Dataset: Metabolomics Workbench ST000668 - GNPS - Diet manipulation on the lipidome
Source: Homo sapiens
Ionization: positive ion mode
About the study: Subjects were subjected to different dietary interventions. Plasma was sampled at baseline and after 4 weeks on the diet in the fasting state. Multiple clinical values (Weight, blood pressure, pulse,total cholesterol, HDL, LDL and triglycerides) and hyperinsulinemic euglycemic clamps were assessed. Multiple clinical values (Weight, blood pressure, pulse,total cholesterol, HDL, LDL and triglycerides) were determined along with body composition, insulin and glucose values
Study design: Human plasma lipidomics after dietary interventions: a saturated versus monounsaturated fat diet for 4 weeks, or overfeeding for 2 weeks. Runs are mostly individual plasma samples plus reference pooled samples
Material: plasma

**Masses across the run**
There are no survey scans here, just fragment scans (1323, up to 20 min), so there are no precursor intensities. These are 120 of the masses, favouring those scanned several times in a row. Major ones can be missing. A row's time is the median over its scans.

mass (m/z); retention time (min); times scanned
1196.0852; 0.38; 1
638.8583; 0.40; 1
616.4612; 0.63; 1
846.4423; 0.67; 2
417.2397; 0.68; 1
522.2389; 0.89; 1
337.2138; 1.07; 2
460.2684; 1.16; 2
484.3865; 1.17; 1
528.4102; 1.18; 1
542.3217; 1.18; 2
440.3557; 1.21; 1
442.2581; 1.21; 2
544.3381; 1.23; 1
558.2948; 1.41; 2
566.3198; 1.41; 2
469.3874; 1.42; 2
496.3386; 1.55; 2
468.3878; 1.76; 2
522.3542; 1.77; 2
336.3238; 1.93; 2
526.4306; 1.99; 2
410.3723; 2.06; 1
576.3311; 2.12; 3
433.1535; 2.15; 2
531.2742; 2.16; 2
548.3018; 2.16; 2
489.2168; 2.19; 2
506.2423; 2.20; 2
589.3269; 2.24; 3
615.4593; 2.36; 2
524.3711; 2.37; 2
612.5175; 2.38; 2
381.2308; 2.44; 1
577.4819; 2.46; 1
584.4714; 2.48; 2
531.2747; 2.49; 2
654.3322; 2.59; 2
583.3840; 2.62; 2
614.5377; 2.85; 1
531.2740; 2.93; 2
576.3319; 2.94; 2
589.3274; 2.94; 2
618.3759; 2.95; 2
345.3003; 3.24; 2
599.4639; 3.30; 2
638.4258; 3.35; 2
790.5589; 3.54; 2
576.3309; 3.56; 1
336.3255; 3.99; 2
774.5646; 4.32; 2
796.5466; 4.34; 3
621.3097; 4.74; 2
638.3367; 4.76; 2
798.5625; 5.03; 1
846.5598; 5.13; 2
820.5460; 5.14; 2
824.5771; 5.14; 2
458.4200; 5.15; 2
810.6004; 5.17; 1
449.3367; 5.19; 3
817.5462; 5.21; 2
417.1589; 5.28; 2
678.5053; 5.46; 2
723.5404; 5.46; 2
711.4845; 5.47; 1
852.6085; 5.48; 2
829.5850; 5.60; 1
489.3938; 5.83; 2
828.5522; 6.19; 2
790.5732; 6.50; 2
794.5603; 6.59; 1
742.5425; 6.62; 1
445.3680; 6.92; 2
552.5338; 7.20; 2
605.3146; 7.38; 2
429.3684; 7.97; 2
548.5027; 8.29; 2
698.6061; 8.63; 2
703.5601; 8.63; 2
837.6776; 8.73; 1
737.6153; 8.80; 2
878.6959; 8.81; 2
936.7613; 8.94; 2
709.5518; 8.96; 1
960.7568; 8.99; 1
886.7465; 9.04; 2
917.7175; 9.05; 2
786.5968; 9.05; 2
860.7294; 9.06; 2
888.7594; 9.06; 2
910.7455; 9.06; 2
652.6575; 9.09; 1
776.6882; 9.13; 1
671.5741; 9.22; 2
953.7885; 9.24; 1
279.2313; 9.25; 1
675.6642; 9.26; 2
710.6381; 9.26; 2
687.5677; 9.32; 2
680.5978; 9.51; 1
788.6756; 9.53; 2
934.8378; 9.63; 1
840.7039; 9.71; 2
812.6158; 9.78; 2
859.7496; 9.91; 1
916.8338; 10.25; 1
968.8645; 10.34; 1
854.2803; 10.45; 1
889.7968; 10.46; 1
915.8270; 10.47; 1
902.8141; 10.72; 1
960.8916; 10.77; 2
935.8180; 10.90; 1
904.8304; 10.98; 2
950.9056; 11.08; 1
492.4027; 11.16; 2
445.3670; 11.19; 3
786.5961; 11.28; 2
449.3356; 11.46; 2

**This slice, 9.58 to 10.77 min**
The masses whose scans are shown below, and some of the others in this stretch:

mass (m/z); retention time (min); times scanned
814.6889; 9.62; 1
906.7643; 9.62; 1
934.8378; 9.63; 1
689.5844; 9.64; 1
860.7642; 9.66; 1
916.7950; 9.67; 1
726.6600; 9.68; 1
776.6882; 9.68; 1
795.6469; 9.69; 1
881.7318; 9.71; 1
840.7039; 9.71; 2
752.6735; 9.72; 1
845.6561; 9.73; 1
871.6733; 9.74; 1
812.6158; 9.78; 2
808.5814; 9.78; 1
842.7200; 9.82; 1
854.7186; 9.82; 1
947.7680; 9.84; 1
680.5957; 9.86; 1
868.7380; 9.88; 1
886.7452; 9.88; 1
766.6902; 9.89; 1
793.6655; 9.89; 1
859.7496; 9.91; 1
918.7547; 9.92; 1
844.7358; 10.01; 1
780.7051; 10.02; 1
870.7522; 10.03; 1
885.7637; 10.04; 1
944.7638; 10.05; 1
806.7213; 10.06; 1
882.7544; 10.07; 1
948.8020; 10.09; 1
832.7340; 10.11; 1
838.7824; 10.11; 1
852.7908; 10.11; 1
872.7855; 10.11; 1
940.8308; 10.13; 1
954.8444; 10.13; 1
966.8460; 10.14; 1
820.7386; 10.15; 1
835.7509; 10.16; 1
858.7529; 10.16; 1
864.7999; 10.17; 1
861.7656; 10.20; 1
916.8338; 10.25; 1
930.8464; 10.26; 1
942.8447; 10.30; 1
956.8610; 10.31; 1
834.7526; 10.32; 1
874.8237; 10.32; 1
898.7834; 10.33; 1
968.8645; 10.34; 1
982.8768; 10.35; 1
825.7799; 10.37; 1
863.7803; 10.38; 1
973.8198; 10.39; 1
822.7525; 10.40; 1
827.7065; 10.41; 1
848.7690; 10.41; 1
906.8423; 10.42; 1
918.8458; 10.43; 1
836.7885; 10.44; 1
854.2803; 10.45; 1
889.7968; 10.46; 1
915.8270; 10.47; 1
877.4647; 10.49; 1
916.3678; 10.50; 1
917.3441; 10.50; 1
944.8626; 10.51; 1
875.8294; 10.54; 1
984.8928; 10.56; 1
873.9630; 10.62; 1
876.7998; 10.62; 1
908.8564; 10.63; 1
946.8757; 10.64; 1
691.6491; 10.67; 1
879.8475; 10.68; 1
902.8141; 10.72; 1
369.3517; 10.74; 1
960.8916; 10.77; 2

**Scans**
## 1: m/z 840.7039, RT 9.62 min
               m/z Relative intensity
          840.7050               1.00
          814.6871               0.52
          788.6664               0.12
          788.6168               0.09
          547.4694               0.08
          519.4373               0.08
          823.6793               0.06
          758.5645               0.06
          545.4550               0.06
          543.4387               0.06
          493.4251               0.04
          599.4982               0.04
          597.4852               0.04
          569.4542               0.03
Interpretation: Ion formula C53H94NO6+; adduct and structure open. A better scan would help confirm this. Confidence 0.92.
Peak assignments: 840.7050: C53H94NO6+ (precursor); 823.6793: C53H91O6+ (loss of NH3); 814.6871: C51H92NO6+ (loss of C2H2); 788.6664: C53H88O4+•; 597.4852: C39H65O4+; 569.4542: C37H61O4+; 547.4694: C35H63O4+; 545.4550: C35H61O4+; 543.4387: C35H59O4+; 519.4373: C33H59O4+; 493.4251: C31H57O4+

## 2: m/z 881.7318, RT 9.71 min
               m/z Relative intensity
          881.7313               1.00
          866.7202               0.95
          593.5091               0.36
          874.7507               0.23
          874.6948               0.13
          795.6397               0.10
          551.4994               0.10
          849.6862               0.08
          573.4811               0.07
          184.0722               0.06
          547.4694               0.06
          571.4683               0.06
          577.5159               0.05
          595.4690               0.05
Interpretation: Ion formula probably C55H97N2O6+. Another ion of the same compound would help confirm this.

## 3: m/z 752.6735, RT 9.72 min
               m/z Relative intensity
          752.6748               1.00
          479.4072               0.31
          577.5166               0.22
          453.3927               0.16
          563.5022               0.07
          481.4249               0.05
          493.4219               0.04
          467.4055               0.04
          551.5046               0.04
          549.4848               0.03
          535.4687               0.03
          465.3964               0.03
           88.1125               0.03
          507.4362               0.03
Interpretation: Lipid: TG 43:1 (C46H86O6, [M+NH4]+).
Peak assignments: 752.6748: C46H90NO6+ (precursor); 577.5166: C37H69O4+; 563.5022: C36H67O4+; 551.5046: C35H67O4+; 549.4848: C35H65O4+; 535.4687: C34H63O4+; 493.4219: C31H57O4+; 481.4249: C30H57O4+; 479.4072: C30H55O4+; 453.3927: C28H53O4+; 88.1125: C5H14N+

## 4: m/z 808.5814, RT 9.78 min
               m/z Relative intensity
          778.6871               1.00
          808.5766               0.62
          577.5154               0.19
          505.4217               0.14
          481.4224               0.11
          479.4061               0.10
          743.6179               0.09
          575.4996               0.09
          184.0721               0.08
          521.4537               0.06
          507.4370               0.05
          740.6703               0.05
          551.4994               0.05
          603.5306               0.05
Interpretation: Ion formula probably C44H84NNaO8P+. Another ion of the same compound would help confirm this.

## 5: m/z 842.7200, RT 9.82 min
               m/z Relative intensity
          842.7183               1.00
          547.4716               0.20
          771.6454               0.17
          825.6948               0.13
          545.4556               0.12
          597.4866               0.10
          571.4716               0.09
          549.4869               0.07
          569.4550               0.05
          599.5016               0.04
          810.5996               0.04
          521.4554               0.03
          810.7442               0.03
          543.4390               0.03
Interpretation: triacylglycerol; TG 50:5; C53H92O6; [M+NH4]+.
Peak assignments: 842.7183: C53H96NO6+ (precursor); 825.6948: C53H93O6+ (loss of NH3); 771.6454: C49H87O6+ (loss of C4H9N); 599.5016: C39H67O4+; 597.4866: C39H65O4+; 571.4716: C37H63O4+; 569.4550: C37H61O4+; 549.4869: C35H65O4+; 547.4716: C35H63O4+; 545.4556: C35H61O4+; 543.4390: C35H59O4+; 521.4554: C33H61O4+

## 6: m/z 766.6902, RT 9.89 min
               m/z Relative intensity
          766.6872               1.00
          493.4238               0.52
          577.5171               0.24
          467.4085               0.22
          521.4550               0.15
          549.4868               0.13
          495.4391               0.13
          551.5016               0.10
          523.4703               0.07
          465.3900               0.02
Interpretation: [M+NH4]+ of TG 44:1, C47H88O6 (rule-based lipid annotation). Sum composition; the individual chains are not resolved.
Peak assignments: 766.6872: C47H92NO6+ (precursor); 577.5171: C37H69O4+; 551.5016: C35H67O4+; 549.4868: C35H65O4+; 523.4703: C33H63O4+; 521.4550: C33H61O4+; 495.4391: C31H59O4+; 493.4238: C31H57O4+; 467.4085: C29H55O4+

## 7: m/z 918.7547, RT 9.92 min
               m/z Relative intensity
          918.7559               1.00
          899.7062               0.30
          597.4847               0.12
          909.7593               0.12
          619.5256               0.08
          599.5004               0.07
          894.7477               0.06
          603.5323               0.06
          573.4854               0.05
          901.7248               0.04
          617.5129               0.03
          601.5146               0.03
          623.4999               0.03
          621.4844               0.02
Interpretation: Level 3: TG 56:9 | C59H96O6 | [M+NH4]+.
Peak assignments: 918.7559: C59H100NO6+ (precursor); 901.7248: C59H97O6+ (loss of NH3); 623.4999: C41H67O4+; 621.4844: C41H65O4+; 619.5256: C39H71O5+; 617.5129: C39H69O5+; 603.5323: C39H71O4+; 601.5146: C39H69O4+; 599.5004: C39H67O4+; 597.4847: C39H65O4+; 573.4854: C37H65O4+

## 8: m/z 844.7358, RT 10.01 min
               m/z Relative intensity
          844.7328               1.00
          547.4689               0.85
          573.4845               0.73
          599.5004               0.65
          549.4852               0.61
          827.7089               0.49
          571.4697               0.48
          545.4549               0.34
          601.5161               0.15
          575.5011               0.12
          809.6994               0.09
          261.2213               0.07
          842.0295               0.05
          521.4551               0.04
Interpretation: Lipid: TG 50:4 (C53H94O6, [M+NH4]+). Only the total of carbons and double bonds is known.
Peak assignments: 844.7328: C53H98NO6+ (precursor); 827.7089: C53H95O6+ (loss of NH3); 809.6994: C53H93O5+ (loss of H2O + NH3); 601.5161: C39H69O4+; 599.5004: C39H67O4+; 575.5011: C37H67O4+; 573.4845: C37H65O4+; 571.4697: C37H63O4+; 549.4852: C35H65O4+; 547.4689: C35H63O4+; 545.4549: C35H61O4+; 521.4551: C33H61O4+; 261.2213: C18H29O+

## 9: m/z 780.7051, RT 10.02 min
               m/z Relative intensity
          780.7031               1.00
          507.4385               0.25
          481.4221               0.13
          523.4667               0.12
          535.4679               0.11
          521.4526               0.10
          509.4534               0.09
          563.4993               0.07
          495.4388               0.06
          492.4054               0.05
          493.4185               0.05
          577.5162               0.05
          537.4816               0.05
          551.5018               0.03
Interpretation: Level 3: TG 45:1 | C48H90O6 | [M+NH4]+. Only the total of carbons and double bonds is known.
Peak assignments: 780.7031: C48H94NO6+ (precursor); 577.5162: C37H69O4+; 563.4993: C36H67O4+; 551.5018: C35H67O4+; 521.4526: C33H61O4+; 509.4534: C32H61O4+; 507.4385: C32H59O4+; 495.4388: C31H59O4+; 481.4221: C30H57O4+

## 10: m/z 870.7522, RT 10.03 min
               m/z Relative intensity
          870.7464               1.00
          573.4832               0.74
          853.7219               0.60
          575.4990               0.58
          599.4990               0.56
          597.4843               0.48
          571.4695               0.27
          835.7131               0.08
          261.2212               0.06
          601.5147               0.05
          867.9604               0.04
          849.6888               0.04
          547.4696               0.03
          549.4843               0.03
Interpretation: Lipid: TG 52:5 (C55H96O6, [M+NH4]+). Only the total of carbons and double bonds is known.
Peak assignments: 870.7464: C55H100NO6+ (precursor); 853.7219: C55H97O6+ (loss of NH3); 835.7131: C55H95O5+ (loss of H2O + NH3); 601.5147: C39H69O4+; 599.4990: C39H67O4+; 597.4843: C39H65O4+; 571.4695: C37H63O4+; 549.4843: C35H65O4+; 547.4696: C35H63O4+; 261.2212: C18H29O+

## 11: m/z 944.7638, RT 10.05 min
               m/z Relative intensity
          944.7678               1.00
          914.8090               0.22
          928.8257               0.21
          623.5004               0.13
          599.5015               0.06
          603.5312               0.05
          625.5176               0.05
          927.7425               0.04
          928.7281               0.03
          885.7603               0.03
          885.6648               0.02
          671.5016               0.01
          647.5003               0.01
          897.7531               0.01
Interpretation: Level 3: TG 58:10 | C61H98O6 | [M+NH4]+.
Peak assignments: 944.7678: C61H102NO6+ (precursor); 927.7425: C61H99O6+ (loss of NH3); 885.7603: C59H99NO4+•; 671.5016: C45H67O4+; 647.5003: C43H67O4+; 625.5176: C41H69O4+; 623.5004: C41H67O4+; 603.5312: C39H71O4+; 599.5015: C39H67O4+

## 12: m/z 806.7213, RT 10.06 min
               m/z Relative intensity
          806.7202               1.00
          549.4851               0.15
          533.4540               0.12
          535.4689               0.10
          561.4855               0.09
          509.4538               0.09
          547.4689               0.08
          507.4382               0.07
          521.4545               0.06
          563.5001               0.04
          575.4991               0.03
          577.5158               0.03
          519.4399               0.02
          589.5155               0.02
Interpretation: triacylglycerol; TG 47:2; C50H92O6; [M+NH4]+.
Peak assignments: 806.7202: C50H96NO6+ (precursor); 589.5155: C38H69O4+; 577.5158: C37H69O4+; 575.4991: C37H67O4+; 563.5001: C36H67O4+; 561.4855: C36H65O4+; 549.4851: C35H65O4+; 547.4689: C35H63O4+; 535.4689: C34H63O4+; 533.4540: C34H61O4+; 521.4545: C33H61O4+; 519.4399: C33H59O4+; 509.4538: C32H61O4+; 507.4382: C32H59O4+

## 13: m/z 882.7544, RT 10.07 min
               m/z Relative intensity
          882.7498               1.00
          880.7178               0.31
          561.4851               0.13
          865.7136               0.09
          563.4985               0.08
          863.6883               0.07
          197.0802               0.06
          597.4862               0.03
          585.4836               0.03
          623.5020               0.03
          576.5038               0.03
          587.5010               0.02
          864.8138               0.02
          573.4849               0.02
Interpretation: Ion formula probably C56H100NO6+.

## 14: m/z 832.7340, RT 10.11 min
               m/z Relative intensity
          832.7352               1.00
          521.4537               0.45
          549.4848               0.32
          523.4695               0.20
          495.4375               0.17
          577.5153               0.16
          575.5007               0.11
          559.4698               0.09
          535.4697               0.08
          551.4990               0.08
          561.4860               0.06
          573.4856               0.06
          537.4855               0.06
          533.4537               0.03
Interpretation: triacylglycerol; TG 49:3; C52H94O6; [M+NH4]+. Only the total of carbons and double bonds is known.
Peak assignments: 832.7352: C52H98NO6+ (precursor); 577.5153: C37H69O4+; 575.5007: C37H67O4+; 573.4856: C37H65O4+; 561.4860: C36H65O4+; 559.4698: C36H63O4+; 549.4848: C35H65O4+; 537.4855: C34H65O4+; 535.4697: C34H63O4+; 533.4537: C34H61O4+; 523.4695: C33H63O4+; 521.4537: C33H61O4+; 495.4375: C31H59O4+

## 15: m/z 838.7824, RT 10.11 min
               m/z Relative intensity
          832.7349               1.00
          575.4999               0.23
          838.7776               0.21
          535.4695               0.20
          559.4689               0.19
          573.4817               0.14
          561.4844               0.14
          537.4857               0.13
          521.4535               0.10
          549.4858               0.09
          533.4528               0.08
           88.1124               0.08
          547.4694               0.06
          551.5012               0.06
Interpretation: Ion formula probably C52H104NO6+. A better scan would help confirm this. Much of the strong signal is not assigned to this ion.

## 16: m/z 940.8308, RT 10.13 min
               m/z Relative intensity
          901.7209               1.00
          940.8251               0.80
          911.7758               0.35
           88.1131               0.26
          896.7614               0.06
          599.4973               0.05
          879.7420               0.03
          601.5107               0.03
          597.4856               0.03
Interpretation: Ion formula probably C60H110NO6+. A better scan would help confirm this. Much of the strong signal is not assigned to this ion.

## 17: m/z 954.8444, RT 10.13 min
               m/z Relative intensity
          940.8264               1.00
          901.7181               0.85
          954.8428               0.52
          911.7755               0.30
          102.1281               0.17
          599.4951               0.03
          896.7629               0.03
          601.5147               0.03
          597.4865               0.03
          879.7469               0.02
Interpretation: Ion formula probably C61H112NO6+. Confidence 0.64.
Peak assignments: 954.8428: C61H112NO6+ (precursor); 940.8264: C60H110NO6+ (loss of CH2)

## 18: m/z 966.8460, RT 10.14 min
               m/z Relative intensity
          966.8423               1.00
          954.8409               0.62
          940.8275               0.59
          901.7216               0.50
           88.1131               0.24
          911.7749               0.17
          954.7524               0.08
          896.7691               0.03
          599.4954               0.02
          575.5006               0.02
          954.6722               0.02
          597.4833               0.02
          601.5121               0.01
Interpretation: Ion formula probably C62H112NO6+. A better scan would help confirm this.

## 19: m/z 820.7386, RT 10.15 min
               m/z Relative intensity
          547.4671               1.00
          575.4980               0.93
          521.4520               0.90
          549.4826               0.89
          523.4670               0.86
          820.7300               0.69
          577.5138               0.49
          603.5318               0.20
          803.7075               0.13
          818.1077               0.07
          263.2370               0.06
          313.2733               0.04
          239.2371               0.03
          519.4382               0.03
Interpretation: Lipid: TG 48:2 (C51H94O6, [M+NH4]+).
Peak assignments: 820.7300: C51H98NO6+ (precursor); 803.7075: C51H95O6+ (loss of NH3); 603.5318: C39H71O4+; 313.2733: C19H37O3+; 263.2370: C18H31O+

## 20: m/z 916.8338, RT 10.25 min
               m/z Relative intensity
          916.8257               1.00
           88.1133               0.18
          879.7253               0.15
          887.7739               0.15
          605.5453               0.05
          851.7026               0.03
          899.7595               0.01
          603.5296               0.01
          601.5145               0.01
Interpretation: Ion formula probably C58H110NO6+. A better scan would help confirm this.

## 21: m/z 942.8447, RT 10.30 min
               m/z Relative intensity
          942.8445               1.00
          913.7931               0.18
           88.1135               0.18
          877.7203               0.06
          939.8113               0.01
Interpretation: Ion formula probably C60H112NO6+. A better scan would help confirm this.

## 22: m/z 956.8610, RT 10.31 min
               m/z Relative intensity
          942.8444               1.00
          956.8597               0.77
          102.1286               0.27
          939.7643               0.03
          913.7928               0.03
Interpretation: Ion formula probably C61H114NO6+. A better scan would help confirm this. Confidence 0.73.
Peak assignments: 956.8597: C61H114NO6+ (precursor); 942.8444: C60H112NO6+ (loss of CH2)

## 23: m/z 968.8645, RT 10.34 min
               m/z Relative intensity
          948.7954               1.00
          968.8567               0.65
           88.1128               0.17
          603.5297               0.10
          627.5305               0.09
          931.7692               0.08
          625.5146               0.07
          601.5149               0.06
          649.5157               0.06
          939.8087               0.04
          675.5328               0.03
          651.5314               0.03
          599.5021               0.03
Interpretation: Ion formula probably C62H114NO6+. Much of the strong signal is not assigned to this ion.

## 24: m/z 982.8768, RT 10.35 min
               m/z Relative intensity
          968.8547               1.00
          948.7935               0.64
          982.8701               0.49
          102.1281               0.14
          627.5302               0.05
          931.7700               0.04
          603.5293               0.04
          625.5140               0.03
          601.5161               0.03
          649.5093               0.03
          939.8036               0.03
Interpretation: Ion formula probably C63H116NO6+.

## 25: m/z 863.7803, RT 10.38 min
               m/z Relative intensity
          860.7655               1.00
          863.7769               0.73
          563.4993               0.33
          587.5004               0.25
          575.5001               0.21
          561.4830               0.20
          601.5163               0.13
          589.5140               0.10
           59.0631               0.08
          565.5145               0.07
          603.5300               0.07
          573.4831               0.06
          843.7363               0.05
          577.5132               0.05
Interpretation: Ion formula C53H103N2O6+; adduct and structure open. Another ion of the same compound would help confirm this. Confidence 0.95.
Peak assignments: 863.7769: C53H103N2O6+ (precursor); 603.5300: C34H71N2O6+; 601.5163: C34H69N2O6+; 589.5140: C33H69N2O6+; 587.5004: C33H67N2O6+; 577.5132: C32H69N2O6+; 573.4831: C32H65N2O6+; 561.4830: C31H65N2O6+

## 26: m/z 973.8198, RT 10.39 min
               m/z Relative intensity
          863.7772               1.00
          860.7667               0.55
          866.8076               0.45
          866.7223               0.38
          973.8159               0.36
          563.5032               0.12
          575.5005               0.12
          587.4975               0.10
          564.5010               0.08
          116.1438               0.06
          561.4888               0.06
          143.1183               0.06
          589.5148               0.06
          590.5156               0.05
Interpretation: Ion formula probably C62H110NaO6+.
Peak assignments: 973.8159: C62H110NaO6+ (precursor); 863.7772: C56H104NaO4+; 587.4975: C36H68NaO4+; 561.4888: C36H65O4+

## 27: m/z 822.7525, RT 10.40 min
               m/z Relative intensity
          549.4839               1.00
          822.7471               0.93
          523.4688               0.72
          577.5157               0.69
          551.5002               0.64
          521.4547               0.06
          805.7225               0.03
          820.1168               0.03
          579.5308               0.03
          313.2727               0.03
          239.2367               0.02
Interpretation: [M+NH4]+ of TG 48:1, C51H96O6 (rule-based lipid annotation).
Peak assignments: 822.7471: C51H100NO6+ (precursor); 577.5157: C37H69O4+; 551.5002: C35H67O4+; 549.4839: C35H65O4+; 523.4688: C33H63O4+; 521.4547: C33H61O4+

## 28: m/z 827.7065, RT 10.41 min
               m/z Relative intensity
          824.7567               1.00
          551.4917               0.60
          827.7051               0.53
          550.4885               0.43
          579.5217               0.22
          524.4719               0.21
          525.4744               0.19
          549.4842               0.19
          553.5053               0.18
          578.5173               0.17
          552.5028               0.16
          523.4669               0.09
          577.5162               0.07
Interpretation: Appears at about the same time as scan 27, and together they fit one molecule, C51H96O6, as [M+NH4]+ there and [M+Na]+ here. The ion is then C51H96NaO6+.

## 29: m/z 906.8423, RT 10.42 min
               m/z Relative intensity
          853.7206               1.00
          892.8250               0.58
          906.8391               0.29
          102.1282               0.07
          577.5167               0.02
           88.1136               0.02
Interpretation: Ion formula probably C57H112NO6+.

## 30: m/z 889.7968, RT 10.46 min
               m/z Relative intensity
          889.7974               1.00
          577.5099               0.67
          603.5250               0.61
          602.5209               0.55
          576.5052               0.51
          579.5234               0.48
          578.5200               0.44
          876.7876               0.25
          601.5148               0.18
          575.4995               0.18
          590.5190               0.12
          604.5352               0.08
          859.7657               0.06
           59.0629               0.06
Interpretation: Ion formula probably C55H105N2O6+. Another ion of the same compound would help confirm this. Confidence 0.76.
Peak assignments: 889.7974: C55H105N2O6+ (precursor); 876.7876: C54H104N2O6+•

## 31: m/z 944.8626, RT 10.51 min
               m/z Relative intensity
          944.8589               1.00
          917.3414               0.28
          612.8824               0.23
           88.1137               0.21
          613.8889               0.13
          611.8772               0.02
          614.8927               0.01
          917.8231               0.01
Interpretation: Ion formula C60H114NO6+; adduct and structure open. A better scan would help confirm this.

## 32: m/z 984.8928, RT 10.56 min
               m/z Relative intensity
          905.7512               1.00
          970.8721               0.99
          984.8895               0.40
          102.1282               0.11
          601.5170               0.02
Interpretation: Ion formula probably C63H118NO6+.

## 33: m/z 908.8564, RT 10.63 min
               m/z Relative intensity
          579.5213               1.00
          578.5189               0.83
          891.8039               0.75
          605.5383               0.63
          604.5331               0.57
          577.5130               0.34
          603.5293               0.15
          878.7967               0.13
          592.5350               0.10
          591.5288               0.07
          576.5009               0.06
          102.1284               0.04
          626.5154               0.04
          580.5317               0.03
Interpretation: Ion formula probably C57H114NO6+. A better scan would help confirm this.

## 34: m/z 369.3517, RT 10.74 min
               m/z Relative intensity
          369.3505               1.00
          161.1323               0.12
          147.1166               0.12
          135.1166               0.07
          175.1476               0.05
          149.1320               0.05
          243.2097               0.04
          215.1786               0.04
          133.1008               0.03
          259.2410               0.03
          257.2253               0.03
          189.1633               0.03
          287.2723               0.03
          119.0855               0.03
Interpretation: Ion formula C27H45+; adduct and structure open. Confidence 1.00.
Peak assignments: 369.3505: C27H45+ (precursor); 287.2723: C21H35+ (loss of C6H10); 259.2410: C19H31+; 257.2253: C19H29+; 243.2097: C18H27+; 215.1786: C16H23+; 189.1633: C14H21+; 175.1476: C13H19+; 161.1323: C12H17+; 149.1320: C11H17+; 147.1166: C11H15+; 135.1166: C10H15+; 133.1008: C10H13+; 119.0855: C9H11+

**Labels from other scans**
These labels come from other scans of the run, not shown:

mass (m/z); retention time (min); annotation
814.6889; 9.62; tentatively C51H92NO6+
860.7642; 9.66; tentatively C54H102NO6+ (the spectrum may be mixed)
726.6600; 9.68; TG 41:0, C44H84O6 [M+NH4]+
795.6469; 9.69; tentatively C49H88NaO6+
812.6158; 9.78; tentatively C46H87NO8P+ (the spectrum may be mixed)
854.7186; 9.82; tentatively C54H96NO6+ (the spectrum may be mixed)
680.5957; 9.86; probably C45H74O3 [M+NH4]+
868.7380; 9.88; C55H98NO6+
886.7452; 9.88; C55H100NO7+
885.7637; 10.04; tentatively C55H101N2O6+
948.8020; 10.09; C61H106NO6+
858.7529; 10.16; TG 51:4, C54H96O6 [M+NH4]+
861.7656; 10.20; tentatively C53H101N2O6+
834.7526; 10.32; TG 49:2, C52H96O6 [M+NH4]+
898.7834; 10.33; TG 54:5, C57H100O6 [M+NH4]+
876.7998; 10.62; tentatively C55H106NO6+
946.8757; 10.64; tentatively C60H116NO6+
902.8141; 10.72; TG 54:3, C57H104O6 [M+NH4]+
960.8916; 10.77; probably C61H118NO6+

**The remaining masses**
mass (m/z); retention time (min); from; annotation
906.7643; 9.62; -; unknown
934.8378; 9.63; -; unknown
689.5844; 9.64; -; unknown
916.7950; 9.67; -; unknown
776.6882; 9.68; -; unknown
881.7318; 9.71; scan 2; tentatively C55H97N2O6+
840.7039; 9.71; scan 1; probably C53H94NO6+
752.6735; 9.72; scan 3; TG 43:1, C46H86O6 [M+NH4]+
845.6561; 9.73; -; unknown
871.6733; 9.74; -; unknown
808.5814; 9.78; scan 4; tentatively C44H84NNaO8P+
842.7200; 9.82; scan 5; TG 50:5, C53H92O6 [M+NH4]+
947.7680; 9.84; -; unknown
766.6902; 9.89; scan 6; TG 44:1, C47H88O6 [M+NH4]+
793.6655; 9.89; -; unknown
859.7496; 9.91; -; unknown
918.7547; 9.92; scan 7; TG 56:9, C59H96O6 [M+NH4]+
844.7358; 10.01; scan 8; TG 50:4, C53H94O6 [M+NH4]+
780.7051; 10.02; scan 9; TG 45:1, C48H90O6 [M+NH4]+
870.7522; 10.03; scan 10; TG 52:5, C55H96O6 [M+NH4]+
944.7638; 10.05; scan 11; TG 58:10, C61H98O6 [M+NH4]+
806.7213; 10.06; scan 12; TG 47:2, C50H92O6 [M+NH4]+
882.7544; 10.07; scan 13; tentatively C56H100NO6+
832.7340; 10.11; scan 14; TG 49:3, C52H94O6 [M+NH4]+
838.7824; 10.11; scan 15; tentatively C52H104NO6+ (the spectrum may be mixed)
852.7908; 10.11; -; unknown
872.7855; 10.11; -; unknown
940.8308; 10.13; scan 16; tentatively C60H110NO6+ (the spectrum may be mixed)
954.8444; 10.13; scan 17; tentatively C61H112NO6+
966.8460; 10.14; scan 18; tentatively C62H112NO6+
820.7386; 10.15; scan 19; TG 48:2, C51H94O6 [M+NH4]+
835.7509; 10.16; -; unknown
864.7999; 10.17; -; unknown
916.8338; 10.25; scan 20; tentatively C58H110NO6+
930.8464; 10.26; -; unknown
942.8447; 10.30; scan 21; tentatively C60H112NO6+
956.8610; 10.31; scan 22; tentatively C61H114NO6+
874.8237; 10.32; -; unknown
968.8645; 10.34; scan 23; tentatively C62H114NO6+ (the spectrum may be mixed)
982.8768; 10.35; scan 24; tentatively C63H116NO6+
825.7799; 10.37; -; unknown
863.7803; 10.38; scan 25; probably C53H103N2O6+
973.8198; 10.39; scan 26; tentatively C62H110NaO6+
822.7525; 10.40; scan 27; TG 48:1, C51H96O6 [M+NH4]+
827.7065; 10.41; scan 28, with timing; probably [M+Na]+ of the molecule that gives 822.7525 (TG 48:1)
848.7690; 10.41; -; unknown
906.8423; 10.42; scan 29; tentatively C57H112NO6+
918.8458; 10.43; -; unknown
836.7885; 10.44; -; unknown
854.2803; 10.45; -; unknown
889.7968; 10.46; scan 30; tentatively C55H105N2O6+
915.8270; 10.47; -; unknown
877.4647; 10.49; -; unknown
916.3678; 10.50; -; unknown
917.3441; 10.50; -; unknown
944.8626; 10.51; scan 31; probably C60H114NO6+
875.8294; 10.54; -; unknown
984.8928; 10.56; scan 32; tentatively C63H118NO6+
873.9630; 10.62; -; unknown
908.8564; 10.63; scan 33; tentatively C57H114NO6+
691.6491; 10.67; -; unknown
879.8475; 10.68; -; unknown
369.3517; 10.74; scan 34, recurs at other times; C27H45+ (perhaps background, or a peak's tail)

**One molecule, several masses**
- At 10.40 min, 2 masses probably come from one molecule, TG 48:1 (C51H96O6): 822.7525 [M+NH4]+ and 827.7065 [M+Na]+.